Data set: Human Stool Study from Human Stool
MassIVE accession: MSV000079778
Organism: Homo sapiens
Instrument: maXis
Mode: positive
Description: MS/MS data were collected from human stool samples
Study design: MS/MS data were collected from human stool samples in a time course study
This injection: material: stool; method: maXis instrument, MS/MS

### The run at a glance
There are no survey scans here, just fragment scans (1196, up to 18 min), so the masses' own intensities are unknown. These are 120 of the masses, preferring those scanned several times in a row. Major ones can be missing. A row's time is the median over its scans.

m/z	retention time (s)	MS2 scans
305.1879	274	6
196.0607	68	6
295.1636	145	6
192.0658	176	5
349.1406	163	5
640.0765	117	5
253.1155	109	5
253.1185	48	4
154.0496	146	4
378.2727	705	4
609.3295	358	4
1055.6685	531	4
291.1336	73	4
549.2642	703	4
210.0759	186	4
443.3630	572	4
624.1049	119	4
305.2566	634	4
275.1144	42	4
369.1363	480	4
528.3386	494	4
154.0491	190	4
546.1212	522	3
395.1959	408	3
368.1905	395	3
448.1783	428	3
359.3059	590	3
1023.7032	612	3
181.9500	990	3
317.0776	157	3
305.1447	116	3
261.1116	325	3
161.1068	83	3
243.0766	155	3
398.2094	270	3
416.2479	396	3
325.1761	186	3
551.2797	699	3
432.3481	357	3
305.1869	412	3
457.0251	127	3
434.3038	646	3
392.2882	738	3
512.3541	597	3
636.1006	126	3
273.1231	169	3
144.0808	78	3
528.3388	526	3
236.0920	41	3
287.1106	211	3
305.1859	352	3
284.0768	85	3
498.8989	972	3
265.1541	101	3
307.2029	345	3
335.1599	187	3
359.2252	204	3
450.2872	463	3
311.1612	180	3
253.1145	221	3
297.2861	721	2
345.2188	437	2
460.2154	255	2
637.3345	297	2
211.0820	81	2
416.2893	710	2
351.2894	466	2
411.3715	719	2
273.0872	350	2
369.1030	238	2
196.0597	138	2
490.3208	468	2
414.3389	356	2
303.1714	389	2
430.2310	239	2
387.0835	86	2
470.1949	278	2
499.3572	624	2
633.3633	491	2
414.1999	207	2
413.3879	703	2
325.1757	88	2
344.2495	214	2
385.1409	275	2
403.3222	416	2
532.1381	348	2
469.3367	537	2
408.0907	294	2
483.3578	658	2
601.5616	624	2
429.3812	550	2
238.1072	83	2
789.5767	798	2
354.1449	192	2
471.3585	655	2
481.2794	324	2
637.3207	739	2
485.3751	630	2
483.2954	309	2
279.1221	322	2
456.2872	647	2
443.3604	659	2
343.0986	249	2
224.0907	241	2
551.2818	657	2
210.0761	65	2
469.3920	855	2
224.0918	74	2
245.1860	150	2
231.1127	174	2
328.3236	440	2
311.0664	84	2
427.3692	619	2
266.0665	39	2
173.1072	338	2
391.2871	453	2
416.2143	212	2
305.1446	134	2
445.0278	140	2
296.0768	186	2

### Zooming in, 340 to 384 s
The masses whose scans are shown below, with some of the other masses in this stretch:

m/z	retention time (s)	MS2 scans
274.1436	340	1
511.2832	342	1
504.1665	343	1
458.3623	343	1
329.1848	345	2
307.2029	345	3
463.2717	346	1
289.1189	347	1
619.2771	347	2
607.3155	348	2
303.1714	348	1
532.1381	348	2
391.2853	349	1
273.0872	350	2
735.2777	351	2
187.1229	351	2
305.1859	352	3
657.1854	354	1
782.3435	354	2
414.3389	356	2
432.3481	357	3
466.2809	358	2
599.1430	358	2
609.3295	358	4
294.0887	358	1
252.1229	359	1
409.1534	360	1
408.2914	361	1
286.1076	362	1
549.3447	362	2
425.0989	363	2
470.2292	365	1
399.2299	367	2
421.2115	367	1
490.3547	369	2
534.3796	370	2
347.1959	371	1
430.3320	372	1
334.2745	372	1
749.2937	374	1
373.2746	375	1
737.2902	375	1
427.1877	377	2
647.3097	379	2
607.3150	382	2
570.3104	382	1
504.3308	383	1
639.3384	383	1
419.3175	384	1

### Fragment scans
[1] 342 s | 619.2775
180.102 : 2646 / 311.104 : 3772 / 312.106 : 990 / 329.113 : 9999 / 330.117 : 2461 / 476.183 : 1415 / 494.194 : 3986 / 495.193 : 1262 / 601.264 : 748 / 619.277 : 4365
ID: Likely formula C33H38N4O8 ([M+H]+, ion C33H39N4O8+). Class: Tetrapyrroles and derivatives.
Assigned peaks: 619.277 = C33H39N4O8+ precursor; 601.264 = C33H37N4O7+ (loss of H2O); 180.102 = C10H14NO2+

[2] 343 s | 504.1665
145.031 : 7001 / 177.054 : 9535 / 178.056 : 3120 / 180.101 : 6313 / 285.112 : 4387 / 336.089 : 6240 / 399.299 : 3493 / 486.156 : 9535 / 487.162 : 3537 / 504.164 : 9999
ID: Precursor loses H2O to 486.156. No confident formula. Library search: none.

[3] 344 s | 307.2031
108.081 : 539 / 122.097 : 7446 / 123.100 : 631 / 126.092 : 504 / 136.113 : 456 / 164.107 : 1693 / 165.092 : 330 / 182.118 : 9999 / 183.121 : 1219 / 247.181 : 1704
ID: Best ion formula, uncertain: C17H27N2O3+.
Assigned peaks: 247.181 = C15H23N2O+ (loss of C2H4O2); 182.118 = C10H16NO2+; 164.107 = C10H14NO+; 136.113 = C9H14N+; 126.092 = C7H12NO+; 122.097 = C8H12N+; 108.081 = C7H10N+

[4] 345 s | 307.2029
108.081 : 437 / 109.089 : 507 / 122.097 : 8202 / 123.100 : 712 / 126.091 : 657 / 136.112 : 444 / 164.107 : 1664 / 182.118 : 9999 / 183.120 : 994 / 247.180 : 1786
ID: Best ion formula, uncertain: C17H27N2O3+.
Assigned peaks: 247.180 = C15H23N2O+ (loss of C2H4O2); 182.118 = C10H16NO2+; 164.107 = C10H14NO+; 136.112 = C9H14N+; 126.091 = C7H12NO+; 122.097 = C8H12N+; 108.081 = C7H10N+

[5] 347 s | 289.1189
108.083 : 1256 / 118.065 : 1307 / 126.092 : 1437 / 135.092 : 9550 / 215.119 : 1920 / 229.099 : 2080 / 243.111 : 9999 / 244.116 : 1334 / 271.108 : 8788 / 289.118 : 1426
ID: Likely formula C15H16N2O4 ([M+H]+, ion C15H17N2O4+). Class: Organooxygen compounds.
Assigned peaks: 289.118 = C15H17N2O4+ precursor; 271.108 = C15H15N2O3+ (loss of H2O); 243.111 = C14H15N2O2+ (loss of CH2O2); 229.099 = C13H13N2O2+ (loss of C2H4O2); 215.119 = C13H15N2O+ (loss of C2H2O3); 135.092 = C8H11N2+; 126.092 = C7H12NO+; 118.065 = C8H8N+

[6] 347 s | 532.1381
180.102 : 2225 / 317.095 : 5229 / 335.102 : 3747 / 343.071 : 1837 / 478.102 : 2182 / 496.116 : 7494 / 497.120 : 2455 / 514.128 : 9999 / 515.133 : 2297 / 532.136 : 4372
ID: Precursor loses H2O to 514.128, 2 H2O to 496.116. Candidate ion formulas, none certain: C30H23NNaO7+, score 0.47. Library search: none.

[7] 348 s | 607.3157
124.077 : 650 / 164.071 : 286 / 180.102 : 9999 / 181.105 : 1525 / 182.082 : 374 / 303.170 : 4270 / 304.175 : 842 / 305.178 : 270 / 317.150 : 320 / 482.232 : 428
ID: Likely formula C33H42N4O7 ([M+H]+, ion C33H43N4O7+). Class: Tetrapyrroles and derivatives.
Assigned peaks: 303.170 = C17H23N2O3+; 180.102 = C10H14NO2+; 124.077 = C7H10NO+

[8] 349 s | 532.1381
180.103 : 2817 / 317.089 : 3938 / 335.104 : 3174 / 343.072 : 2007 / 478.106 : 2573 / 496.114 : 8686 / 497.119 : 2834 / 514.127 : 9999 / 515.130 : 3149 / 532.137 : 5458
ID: Precursor loses H2O to 514.127, 2 H2O to 496.114, 3 H2O to 478.106. No confident formula. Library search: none.

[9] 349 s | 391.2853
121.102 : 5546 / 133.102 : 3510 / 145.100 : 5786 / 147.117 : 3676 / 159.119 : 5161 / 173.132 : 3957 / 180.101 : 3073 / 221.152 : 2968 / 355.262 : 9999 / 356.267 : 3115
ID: The ion is C24H39O4+. Class: Steroids and steroid derivatives.
Assigned peaks: 355.262 = C24H35O2+ (loss of 2 H2O); 221.152 = C14H21O2+; 173.132 = C13H17+; 159.119 = C12H15+; 147.117 = C11H15+; 145.100 = C11H13+; 133.102 = C10H13+; 121.102 = C9H13+

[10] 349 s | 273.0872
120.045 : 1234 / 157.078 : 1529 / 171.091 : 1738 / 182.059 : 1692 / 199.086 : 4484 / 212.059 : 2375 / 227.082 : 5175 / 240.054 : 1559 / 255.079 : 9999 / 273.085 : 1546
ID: Likely formula C14H12N2O4 ([M+H]+, ion C14H13N2O4+).
Assigned peaks: 273.085 = C14H13N2O4+ precursor; 255.079 = C14H11N2O3+ (loss of H2O); 227.082 = C13H11N2O2+ (loss of CH2O2); 199.086 = C12H11N2O+ (loss of C2H2O3); 182.059 = C12H8NO+ (loss of C2H5NO3); 171.091 = C11H11N2+; 120.045 = C7H6NO+

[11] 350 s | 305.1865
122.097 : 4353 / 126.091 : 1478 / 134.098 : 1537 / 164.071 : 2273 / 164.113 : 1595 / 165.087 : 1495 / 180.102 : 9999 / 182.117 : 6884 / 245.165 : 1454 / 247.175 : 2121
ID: Precursor loses C2H4O2 to 245.165. No confident formula. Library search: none.

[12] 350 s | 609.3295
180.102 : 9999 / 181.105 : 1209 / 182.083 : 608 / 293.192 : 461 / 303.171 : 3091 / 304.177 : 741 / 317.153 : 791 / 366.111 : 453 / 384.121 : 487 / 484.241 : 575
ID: Likely formula C33H44N4O7 ([M+H]+, ion C33H45N4O7+). Class: Tetrapyrroles and derivatives.
Assigned peaks: 484.241 = C26H34N3O6+; 384.121 = C19H18N3O6+; 366.111 = C19H16N3O5+; 303.171 = C17H23N2O3+; 293.192 = C21H25O+; 180.102 = C10H14NO2+

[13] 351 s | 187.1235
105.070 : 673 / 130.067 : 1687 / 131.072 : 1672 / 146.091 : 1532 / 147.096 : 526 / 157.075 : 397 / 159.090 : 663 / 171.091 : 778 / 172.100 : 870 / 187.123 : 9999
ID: Likely formula C12H14N2 ([M+H]+, ion C12H15N2+). Class: Diazanaphthalenes.
Ranked candidates for C12H14N2 [M+H]+: 2,3,6,7-tetramethylquinoxaline, Cc1cc2nc(C)c(C)nc2cc1C: 0.32; not listed: 0.68
Assigned peaks: 187.123 = C12H15N2+ precursor; 171.091 = C11H11N2+ (loss of CH4); 159.090 = C10H11N2+ (loss of C2H4); 157.075 = C10H9N2+ (loss of C2H6); 130.067 = C9H8N+ (loss of C3H7N); 105.070 = C8H9+ (loss of C4H6N2)

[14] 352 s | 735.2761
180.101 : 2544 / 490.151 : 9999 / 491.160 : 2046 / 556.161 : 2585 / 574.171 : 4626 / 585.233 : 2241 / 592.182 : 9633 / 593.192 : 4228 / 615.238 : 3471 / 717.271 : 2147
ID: Precursor loses H2O to 717.271. No confident formula. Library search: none.

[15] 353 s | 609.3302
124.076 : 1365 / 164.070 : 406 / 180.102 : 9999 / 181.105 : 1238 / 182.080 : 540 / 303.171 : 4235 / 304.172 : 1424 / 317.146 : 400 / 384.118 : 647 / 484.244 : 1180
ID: Likely formula C33H44N4O7 ([M+H]+, ion C33H45N4O7+). Class: Tetrapyrroles and derivatives.
Assigned peaks: 384.118 = C19H18N3O6+; 317.146 = C12H21N4O6+; 182.080 = C9H12NO3+; 180.102 = C10H14NO2+; 164.070 = C9H10NO2+; 124.076 = C7H10NO+

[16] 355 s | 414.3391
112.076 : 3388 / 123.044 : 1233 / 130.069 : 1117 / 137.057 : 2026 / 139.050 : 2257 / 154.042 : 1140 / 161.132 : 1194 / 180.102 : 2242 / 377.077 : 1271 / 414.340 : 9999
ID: Best ion formula, uncertain: C27H44NO2+. A better scan would help confirm this.

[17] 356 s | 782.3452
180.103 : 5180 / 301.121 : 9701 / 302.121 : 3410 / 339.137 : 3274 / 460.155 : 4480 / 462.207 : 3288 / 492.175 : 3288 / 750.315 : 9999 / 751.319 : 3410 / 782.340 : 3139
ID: Precursor loses CH4O to 750.315. No confident formula. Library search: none.

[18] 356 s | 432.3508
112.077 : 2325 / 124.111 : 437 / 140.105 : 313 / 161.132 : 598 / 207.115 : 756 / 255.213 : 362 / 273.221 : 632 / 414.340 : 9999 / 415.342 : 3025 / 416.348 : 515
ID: Tentatively CC1CNC2C(C)C3C(CC4C5CCC6CC(O)CCC6(C)C5CCC43C)OC2(O)C1 or a related isomer (C27H45NO3, [M+H]+). Class: Steroids and steroid derivatives.
Ranked candidates for C27H45NO3 [M+H]+: CC1CNC2C(C)C3C(CC4C5CCC6CC(O)CCC6(C)C5CCC43C)OC2(O)C1: 0.35; CC1CNC2(CC1O)OC1CC3C4CCC5CC(O)CCC5(C)C4CCC3(C)C1C2C: 0.06; Peimine, CC1CCC2N(C1)CC1C3CC4C(CC(O)C5CC(O)CCC54C)C3CCC1C2(C)O: 0.03; not listed: 0.56
Assigned peaks: 414.340 = C27H44NO2+ (loss of H2O); 273.221 = C19H29O+; 161.132 = C12H17+; 124.111 = C8H14N+; 112.077 = C6H10NO+

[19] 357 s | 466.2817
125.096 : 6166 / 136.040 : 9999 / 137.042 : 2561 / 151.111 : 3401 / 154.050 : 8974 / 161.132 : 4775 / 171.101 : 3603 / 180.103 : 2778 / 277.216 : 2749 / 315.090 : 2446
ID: Best ion formula, uncertain: C25H40NO7+. A better scan would help confirm this.
Assigned peaks: 277.216 = C18H29O2+; 180.103 = C10H14NO2+; 171.101 = C9H15O3+; 161.132 = C12H17+; 154.050 = C7H8NO3+; 151.111 = C10H15O+; 136.040 = C7H6NO2+; 125.096 = C8H13O+

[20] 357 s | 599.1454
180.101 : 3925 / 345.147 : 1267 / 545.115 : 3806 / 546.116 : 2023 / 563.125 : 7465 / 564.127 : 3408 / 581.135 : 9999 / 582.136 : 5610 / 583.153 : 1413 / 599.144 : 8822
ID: Precursor loses H2O to 581.135, 2 H2O to 563.125, 3 H2O to 545.115. Candidate ion formulas, none certain: C35H23N2O8+, score 0.10. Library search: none.

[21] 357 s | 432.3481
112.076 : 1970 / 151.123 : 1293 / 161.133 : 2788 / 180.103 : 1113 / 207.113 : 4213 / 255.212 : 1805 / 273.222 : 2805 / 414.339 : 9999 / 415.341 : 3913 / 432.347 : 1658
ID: Likely formula C27H45NO3 ([M+H]+, ion C27H46NO3+). Class: Steroids and steroid derivatives.
Ranked candidates for C27H45NO3 [M+H]+: CC1CNC2(OC3CC4C5CCC6CC(O)CCC6(C)C5CCC4(C)C3C2C)C(O)C1: 0.09; CC1CNC2C(C)C3C(CC4C5CCC6CC(O)CCC6(C)C5CCC43C)OC2(O)C1: 0.04; CC1CNC2(CC1O)OC1CC3C4CCC5CC(O)CCC5(C)C4CCC3(C)C1C2C: 0.04; not listed: 0.83
Assigned peaks: 432.347 = C27H46NO3+ precursor; 414.339 = C27H44NO2+ (loss of H2O); 273.222 = C19H29O+; 255.212 = C19H27+; 180.103 = C10H14NO2+; 161.133 = C12H17+; 112.076 = C6H10NO+

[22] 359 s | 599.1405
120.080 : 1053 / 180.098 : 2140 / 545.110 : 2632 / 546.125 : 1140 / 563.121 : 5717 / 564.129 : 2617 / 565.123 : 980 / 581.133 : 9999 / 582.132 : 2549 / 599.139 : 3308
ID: Precursor loses H2O to 581.133, 2 H2O to 563.121, 3 H2O to 545.110. No confident formula. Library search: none.

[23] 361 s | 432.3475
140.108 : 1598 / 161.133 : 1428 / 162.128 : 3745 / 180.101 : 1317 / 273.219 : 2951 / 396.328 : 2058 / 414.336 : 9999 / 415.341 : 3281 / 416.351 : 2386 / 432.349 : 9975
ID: The ion is C27H46NO3+.
Assigned peaks: 432.349 = C27H46NO3+ precursor; 414.336 = C27H44NO2+ (loss of H2O); 396.328 = C27H42NO+ (loss of 2 H2O); 273.219 = C19H29O+; 180.101 = C10H14NO2+; 162.128 = C11H16N+; 161.133 = C12H17+; 140.108 = C8H14NO+

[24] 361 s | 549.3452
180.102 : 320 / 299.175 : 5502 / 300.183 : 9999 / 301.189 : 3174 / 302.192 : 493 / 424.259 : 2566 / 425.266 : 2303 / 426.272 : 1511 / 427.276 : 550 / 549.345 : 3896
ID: Likely formula C32H44N4O4 ([M+H]+, ion C32H45N4O4+). A better scan would help confirm this.
Assigned peaks: 549.345 = C32H45N4O4+ precursor; 426.272 = C25H36N3O3+; 425.266 = C27H37O4+

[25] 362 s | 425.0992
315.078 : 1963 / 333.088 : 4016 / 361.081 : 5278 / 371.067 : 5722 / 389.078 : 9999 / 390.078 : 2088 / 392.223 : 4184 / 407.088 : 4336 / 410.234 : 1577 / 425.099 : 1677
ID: Likely formula C21H16N2O8 ([M+H]+, ion C21H17N2O8+). Class: Benzene and substituted derivatives.
Assigned peaks: 425.099 = C21H17N2O8+ precursor; 407.088 = C21H15N2O7+ (loss of H2O); 389.078 = C21H13N2O6+ (loss of 2 H2O); 371.067 = C21H11N2O5+ (loss of 3 H2O); 361.081 = C20H13N2O5+ (loss of CH2O2 + H2O); 333.088 = C19H13N2O4+ (loss of C2H4O4); 315.078 = C19H11N2O3+

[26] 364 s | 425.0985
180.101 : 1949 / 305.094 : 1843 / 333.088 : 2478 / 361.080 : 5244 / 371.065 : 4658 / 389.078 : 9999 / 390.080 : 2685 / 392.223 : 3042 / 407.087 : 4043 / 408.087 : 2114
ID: Likely formula C21H16N2O8 ([M+H]+, ion C21H17N2O8+). Class: Benzene and substituted derivatives.
Assigned peaks: 407.087 = C21H15N2O7+ (loss of H2O); 389.078 = C21H13N2O6+ (loss of 2 H2O); 371.065 = C21H11N2O5+ (loss of 3 H2O); 361.080 = C20H13N2O5+ (loss of CH2O2 + H2O); 333.088 = C19H13N2O4+ (loss of C2H4O4); 305.094 = C18H13N2O3+

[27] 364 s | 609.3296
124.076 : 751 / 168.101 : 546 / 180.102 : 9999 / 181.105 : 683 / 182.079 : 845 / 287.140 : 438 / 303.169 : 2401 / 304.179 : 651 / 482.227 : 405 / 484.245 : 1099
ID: Likely formula C33H44N4O7 ([M+H]+, ion C33H45N4O7+). Class: Tetrapyrroles and derivatives. A better scan would help confirm this.
Ranked candidates for C33H44N4O7 [M+H]+: CCC1=C(C)C(Cc2[nH]c(Cc3[nH]c(CC4NC(=O)C(C)=C4CCO)c(C)c3CCC(=O)O)c(CCC(=O)O)c2C)NC1=O: 0.25; CC=C1C(=O)NC(Cc2[nH]c(Cc3[nH]c(=CC4NC(=O)C(C)C4CC)c(=CO)c3CCC(=O)O)c(CCC(=O)O)c2C)C1C: 0.03; CCC1C(=O)NC(Cc2[nH]c(Cc3[nH]c(C=C4NC(=O)C(C)C4CC)c(C)c3CCC(=O)O)c(CCC(=O)O)c2C)C1=CO: 0.03; not listed: 0.69
Assigned peaks: 482.227 = C26H32N3O6+; 180.102 = C10H14NO2+; 168.101 = C9H14NO2+; 124.076 = C7H10NO+

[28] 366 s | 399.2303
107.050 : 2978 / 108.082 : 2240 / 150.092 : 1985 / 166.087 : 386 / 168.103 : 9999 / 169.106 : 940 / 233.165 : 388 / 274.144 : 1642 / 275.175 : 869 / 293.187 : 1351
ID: Likely formula C23H30N2O4 ([M+H]+, ion C23H31N2O4+).
Assigned peaks: 293.187 = C16H25N2O3+; 275.175 = C16H23N2O2+; 274.144 = C16H20NO3+; 168.103 = C9H14NO2+; 150.092 = C9H12NO+; 108.082 = C7H10N+; 107.050 = C7H7O+

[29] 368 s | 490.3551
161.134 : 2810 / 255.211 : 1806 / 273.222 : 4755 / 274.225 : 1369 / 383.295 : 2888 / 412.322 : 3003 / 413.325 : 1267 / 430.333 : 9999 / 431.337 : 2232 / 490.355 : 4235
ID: Best ion formula, uncertain: C29H48NO5+. A better scan would help confirm this.
Assigned peaks: 490.355 = C29H48NO5+ precursor; 430.333 = C27H44NO3+ (loss of C2H4O2); 412.322 = C27H42NO2+ (loss of C2H6O3); 383.295 = C26H39O2+; 273.222 = C19H29O+; 255.211 = C19H27+; 161.134 = C12H17+

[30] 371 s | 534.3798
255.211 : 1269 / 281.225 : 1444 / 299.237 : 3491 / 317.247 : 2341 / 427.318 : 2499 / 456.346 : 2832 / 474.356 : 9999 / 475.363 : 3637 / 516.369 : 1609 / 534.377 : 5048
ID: Likely formula C31H51NO6 ([M+H]+, ion C31H52NO6+).
Assigned peaks: 534.377 = C31H52NO6+ precursor; 516.369 = C31H50NO5+ (loss of H2O); 474.356 = C29H48NO4+ (loss of C2H4O2); 456.346 = C29H46NO3+ (loss of C2H6O3); 427.318 = C28H43O3+; 317.247 = C21H33O2+; 299.237 = C21H31O+; 281.225 = C21H29+; 255.211 = C19H27+

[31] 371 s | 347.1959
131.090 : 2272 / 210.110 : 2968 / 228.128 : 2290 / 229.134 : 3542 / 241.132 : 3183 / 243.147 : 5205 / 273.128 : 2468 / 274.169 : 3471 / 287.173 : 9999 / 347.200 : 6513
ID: Likely formula C19H26N2O4 ([M+H]+, ion C19H27N2O4+). A better scan would help confirm this.
Assigned peaks: 347.200 = C19H27N2O4+ precursor; 287.173 = C17H23N2O2+ (loss of C2H4O2); 229.134 = C14H17N2O+

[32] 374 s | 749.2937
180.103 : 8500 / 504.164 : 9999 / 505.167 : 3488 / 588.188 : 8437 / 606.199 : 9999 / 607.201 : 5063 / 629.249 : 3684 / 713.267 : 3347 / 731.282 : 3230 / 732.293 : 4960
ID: Precursor loses H2O to 731.282. Candidate ion formulas, none certain: C39H45N2O13+, score 0.13. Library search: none.

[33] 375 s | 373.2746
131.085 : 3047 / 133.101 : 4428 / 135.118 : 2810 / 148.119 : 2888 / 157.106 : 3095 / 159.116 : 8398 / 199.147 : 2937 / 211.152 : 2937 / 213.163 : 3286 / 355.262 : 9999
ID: The ion is C24H37O3+. Class: Steroids and steroid derivatives.
Assigned peaks: 355.262 = C24H35O2+ (loss of H2O); 213.163 = C16H21+; 199.147 = C15H19+; 159.116 = C12H15+; 135.118 = C10H15+; 133.101 = C10H13+; 131.085 = C10H11+

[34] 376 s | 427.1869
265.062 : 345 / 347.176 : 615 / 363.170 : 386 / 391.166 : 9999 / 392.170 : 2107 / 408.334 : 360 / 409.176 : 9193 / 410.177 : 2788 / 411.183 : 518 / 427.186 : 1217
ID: Likely formula C23H26N2O6 ([M+H]+, ion C23H27N2O6+). Class: Diazanaphthalenes.
Assigned peaks: 427.186 = C23H27N2O6+ precursor; 409.176 = C23H25N2O5+ (loss of H2O); 391.166 = C23H23N2O4+ (loss of 2 H2O); 347.176 = C22H23N2O2+ (loss of CH4O4)

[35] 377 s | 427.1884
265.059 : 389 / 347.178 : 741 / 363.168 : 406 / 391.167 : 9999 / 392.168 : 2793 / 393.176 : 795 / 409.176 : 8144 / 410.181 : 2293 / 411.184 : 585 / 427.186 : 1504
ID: Likely formula C23H26N2O6 ([M+H]+, ion C23H27N2O6+). Class: Diazanaphthalenes.
Assigned peaks: 427.186 = C23H27N2O6+ precursor; 409.176 = C23H25N2O5+ (loss of H2O); 391.167 = C23H23N2O4+ (loss of 2 H2O); 347.178 = C22H23N2O2+ (loss of CH4O4)

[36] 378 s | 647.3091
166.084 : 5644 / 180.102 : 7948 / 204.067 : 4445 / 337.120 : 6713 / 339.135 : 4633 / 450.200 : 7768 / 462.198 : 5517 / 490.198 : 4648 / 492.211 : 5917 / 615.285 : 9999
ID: Likely formula C35H42N4O8 ([M+H]+, ion C35H43N4O8+). Class: Tetrapyrroles and derivatives.
Ranked candidates for C35H42N4O8 [M+H]+: CCC1=C(C)C(Cc2[nH]c(C3c4[nH]c(Cc5[nH]c(C=O)c(C)c5CCO)c(C)c4C(=O)C3C(=O)OC)c(CCC(=O)O)c2C)NC1=O (in silico): 0.16; C=CC1=C(C)C(Cc2[nH]c(C3c4[nH]c(CC5(CO)NC(=O)C(C)=C5CC)c(C)c4C(=O)C3C(=O)OC)c(CCC(=O)O)c2C)NC1=O: 0.06; C=CC1=C(C)C(Cc2[nH]c(C3c4[nH]c(CC5=C(CC)C(C)(CO)C(=O)N5)c(C)c4C(=O)C3C(=O)OC)c(CCC(=O)O)c2C)NC1=O: 0.05; not listed: 0.73
Assigned peaks: 615.285 = C34H39N4O7+ (loss of CH4O); 492.211 = C27H30N3O6+; 462.198 = C26H28N3O5+; 450.200 = C25H28N3O5+; 204.067 = C11H10NO3+; 180.102 = C10H14NO2+

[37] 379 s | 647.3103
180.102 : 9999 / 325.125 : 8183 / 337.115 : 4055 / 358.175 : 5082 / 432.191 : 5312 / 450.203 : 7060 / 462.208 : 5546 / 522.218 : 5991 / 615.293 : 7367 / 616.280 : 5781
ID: Likely formula C35H42N4O8 ([M+H]+, ion C35H43N4O8+). Class: Tetrapyrroles and derivatives. A better scan would help confirm this.
Ranked candidates for C35H42N4O8 [M+H]+: CCC1=C(C)C(Cc2[nH]c(C3c4[nH]c(Cc5[nH]c(C=O)c(C)c5CCO)c(C)c4C(=O)C3C(=O)OC)c(CCC(=O)O)c2C)NC1=O (in silico): 0.15; C=CC1=C(C)C(Cc2[nH]c(C3c4[nH]c(CC5(CO)NC(=O)C(C)=C5CC)c(C)c4C(=O)C3C(=O)OC)c(CCC(=O)O)c2C)NC1=O: 0.05; C=CC1=C(C)C(Cc2[nH]c(C3c4[nH]c(CC5=C(CC)C(C)(CO)C(=O)N5)c(C)c4C(=O)C3C(=O)OC)c(CCC(=O)O)c2C)NC1=O: 0.05; not listed: 0.75
Assigned peaks: 432.191 = C25H26N3O4+; 358.175 = C19H24N3O4+; 325.125 = C23H17O2+; 180.102 = C10H14NO2+

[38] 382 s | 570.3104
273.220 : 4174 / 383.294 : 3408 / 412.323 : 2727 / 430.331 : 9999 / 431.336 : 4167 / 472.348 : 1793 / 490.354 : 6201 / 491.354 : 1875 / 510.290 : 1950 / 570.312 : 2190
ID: Likely formula C29H47NO8S ([M+H]+, ion C29H48NO8S+). Class: Steroids and steroid derivatives.
Assigned peaks: 570.312 = C29H48NO8S+ precursor; 510.290 = C27H44NO6S+ (loss of C2H4O2); 490.354 = C29H48NO5+ (loss of SO3); 472.348 = C29H46NO4+ (loss of H2O4S); 273.220 = C19H29O+

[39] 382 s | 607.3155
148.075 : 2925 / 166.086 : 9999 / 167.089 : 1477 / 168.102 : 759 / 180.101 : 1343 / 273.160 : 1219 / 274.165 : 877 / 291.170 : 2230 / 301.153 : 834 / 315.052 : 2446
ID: Best ion formula, uncertain: C33H43N4O7+. Class: Tetrapyrroles and derivatives.
Assigned peaks: 291.170 = C16H23N2O3+; 274.165 = C13H24NO5+; 273.160 = C16H21N2O2+; 180.101 = C10H14NO2+; 168.102 = C9H14NO2+; 166.086 = C9H12NO2+; 148.075 = C9H10NO+

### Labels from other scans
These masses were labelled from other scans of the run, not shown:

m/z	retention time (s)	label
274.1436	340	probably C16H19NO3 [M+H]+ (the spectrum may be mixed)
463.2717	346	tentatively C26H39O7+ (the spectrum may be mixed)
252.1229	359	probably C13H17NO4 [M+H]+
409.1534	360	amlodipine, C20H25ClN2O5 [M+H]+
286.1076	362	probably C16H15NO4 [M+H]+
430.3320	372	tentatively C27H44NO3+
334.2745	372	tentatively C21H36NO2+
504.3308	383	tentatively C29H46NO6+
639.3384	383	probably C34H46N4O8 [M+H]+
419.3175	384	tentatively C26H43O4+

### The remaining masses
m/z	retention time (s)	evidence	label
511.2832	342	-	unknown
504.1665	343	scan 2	unknown
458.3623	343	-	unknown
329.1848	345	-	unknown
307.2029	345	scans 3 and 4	tentatively C17H27N2O3+
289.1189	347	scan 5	probably C15H16N2O4 [M+H]+
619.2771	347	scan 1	probably C33H38N4O8 [M+H]+
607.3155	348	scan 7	probably C33H42N4O7 [M+H]+
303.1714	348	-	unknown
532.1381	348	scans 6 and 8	unknown
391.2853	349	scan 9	C24H39O4+
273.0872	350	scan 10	probably C14H12N2O4 [M+H]+
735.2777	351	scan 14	unknown
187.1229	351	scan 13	probably C12H14N2 [M+H]+
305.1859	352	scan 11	unknown
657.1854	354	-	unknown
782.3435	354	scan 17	unknown
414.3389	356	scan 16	tentatively C27H44NO2+
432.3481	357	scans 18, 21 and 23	tentatively CC1CNC2C(C)C3C(CC4C5CCC6CC(O)CCC6(C)C5CCC43C)OC2(O)C1 or an isomer, C27H45NO3 [M+H]+
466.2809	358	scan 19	tentatively C25H40NO7+
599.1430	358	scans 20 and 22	unknown
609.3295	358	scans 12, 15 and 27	probably C33H44N4O7 [M+H]+
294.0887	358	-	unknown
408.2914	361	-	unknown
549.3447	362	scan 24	probably C32H44N4O4 [M+H]+
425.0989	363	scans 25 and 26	probably C21H16N2O8 [M+H]+
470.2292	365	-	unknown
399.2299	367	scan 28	probably C23H30N2O4 [M+H]+
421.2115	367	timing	probably [M+Na]+ of the molecule that gives 399.2299 (C23H30N2O4)
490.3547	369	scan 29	tentatively C29H48NO5+
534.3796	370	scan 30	probably C31H51NO6 [M+H]+
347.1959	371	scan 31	probably C19H26N2O4 [M+H]+
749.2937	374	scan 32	unknown
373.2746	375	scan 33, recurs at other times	C24H37O3+ (perhaps background, or a peak's tail)
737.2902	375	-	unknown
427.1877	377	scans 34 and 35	probably C23H26N2O6 [M+H]+
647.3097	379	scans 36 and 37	probably C35H42N4O8 [M+H]+
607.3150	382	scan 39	tentatively C33H43N4O7+
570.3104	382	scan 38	probably C29H47NO8S [M+H]+

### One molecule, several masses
- At 367 s, 2 masses probably come from one molecule, C23H30N2O4: 399.2299 [M+H]+ and 421.2115 [M+Na]+.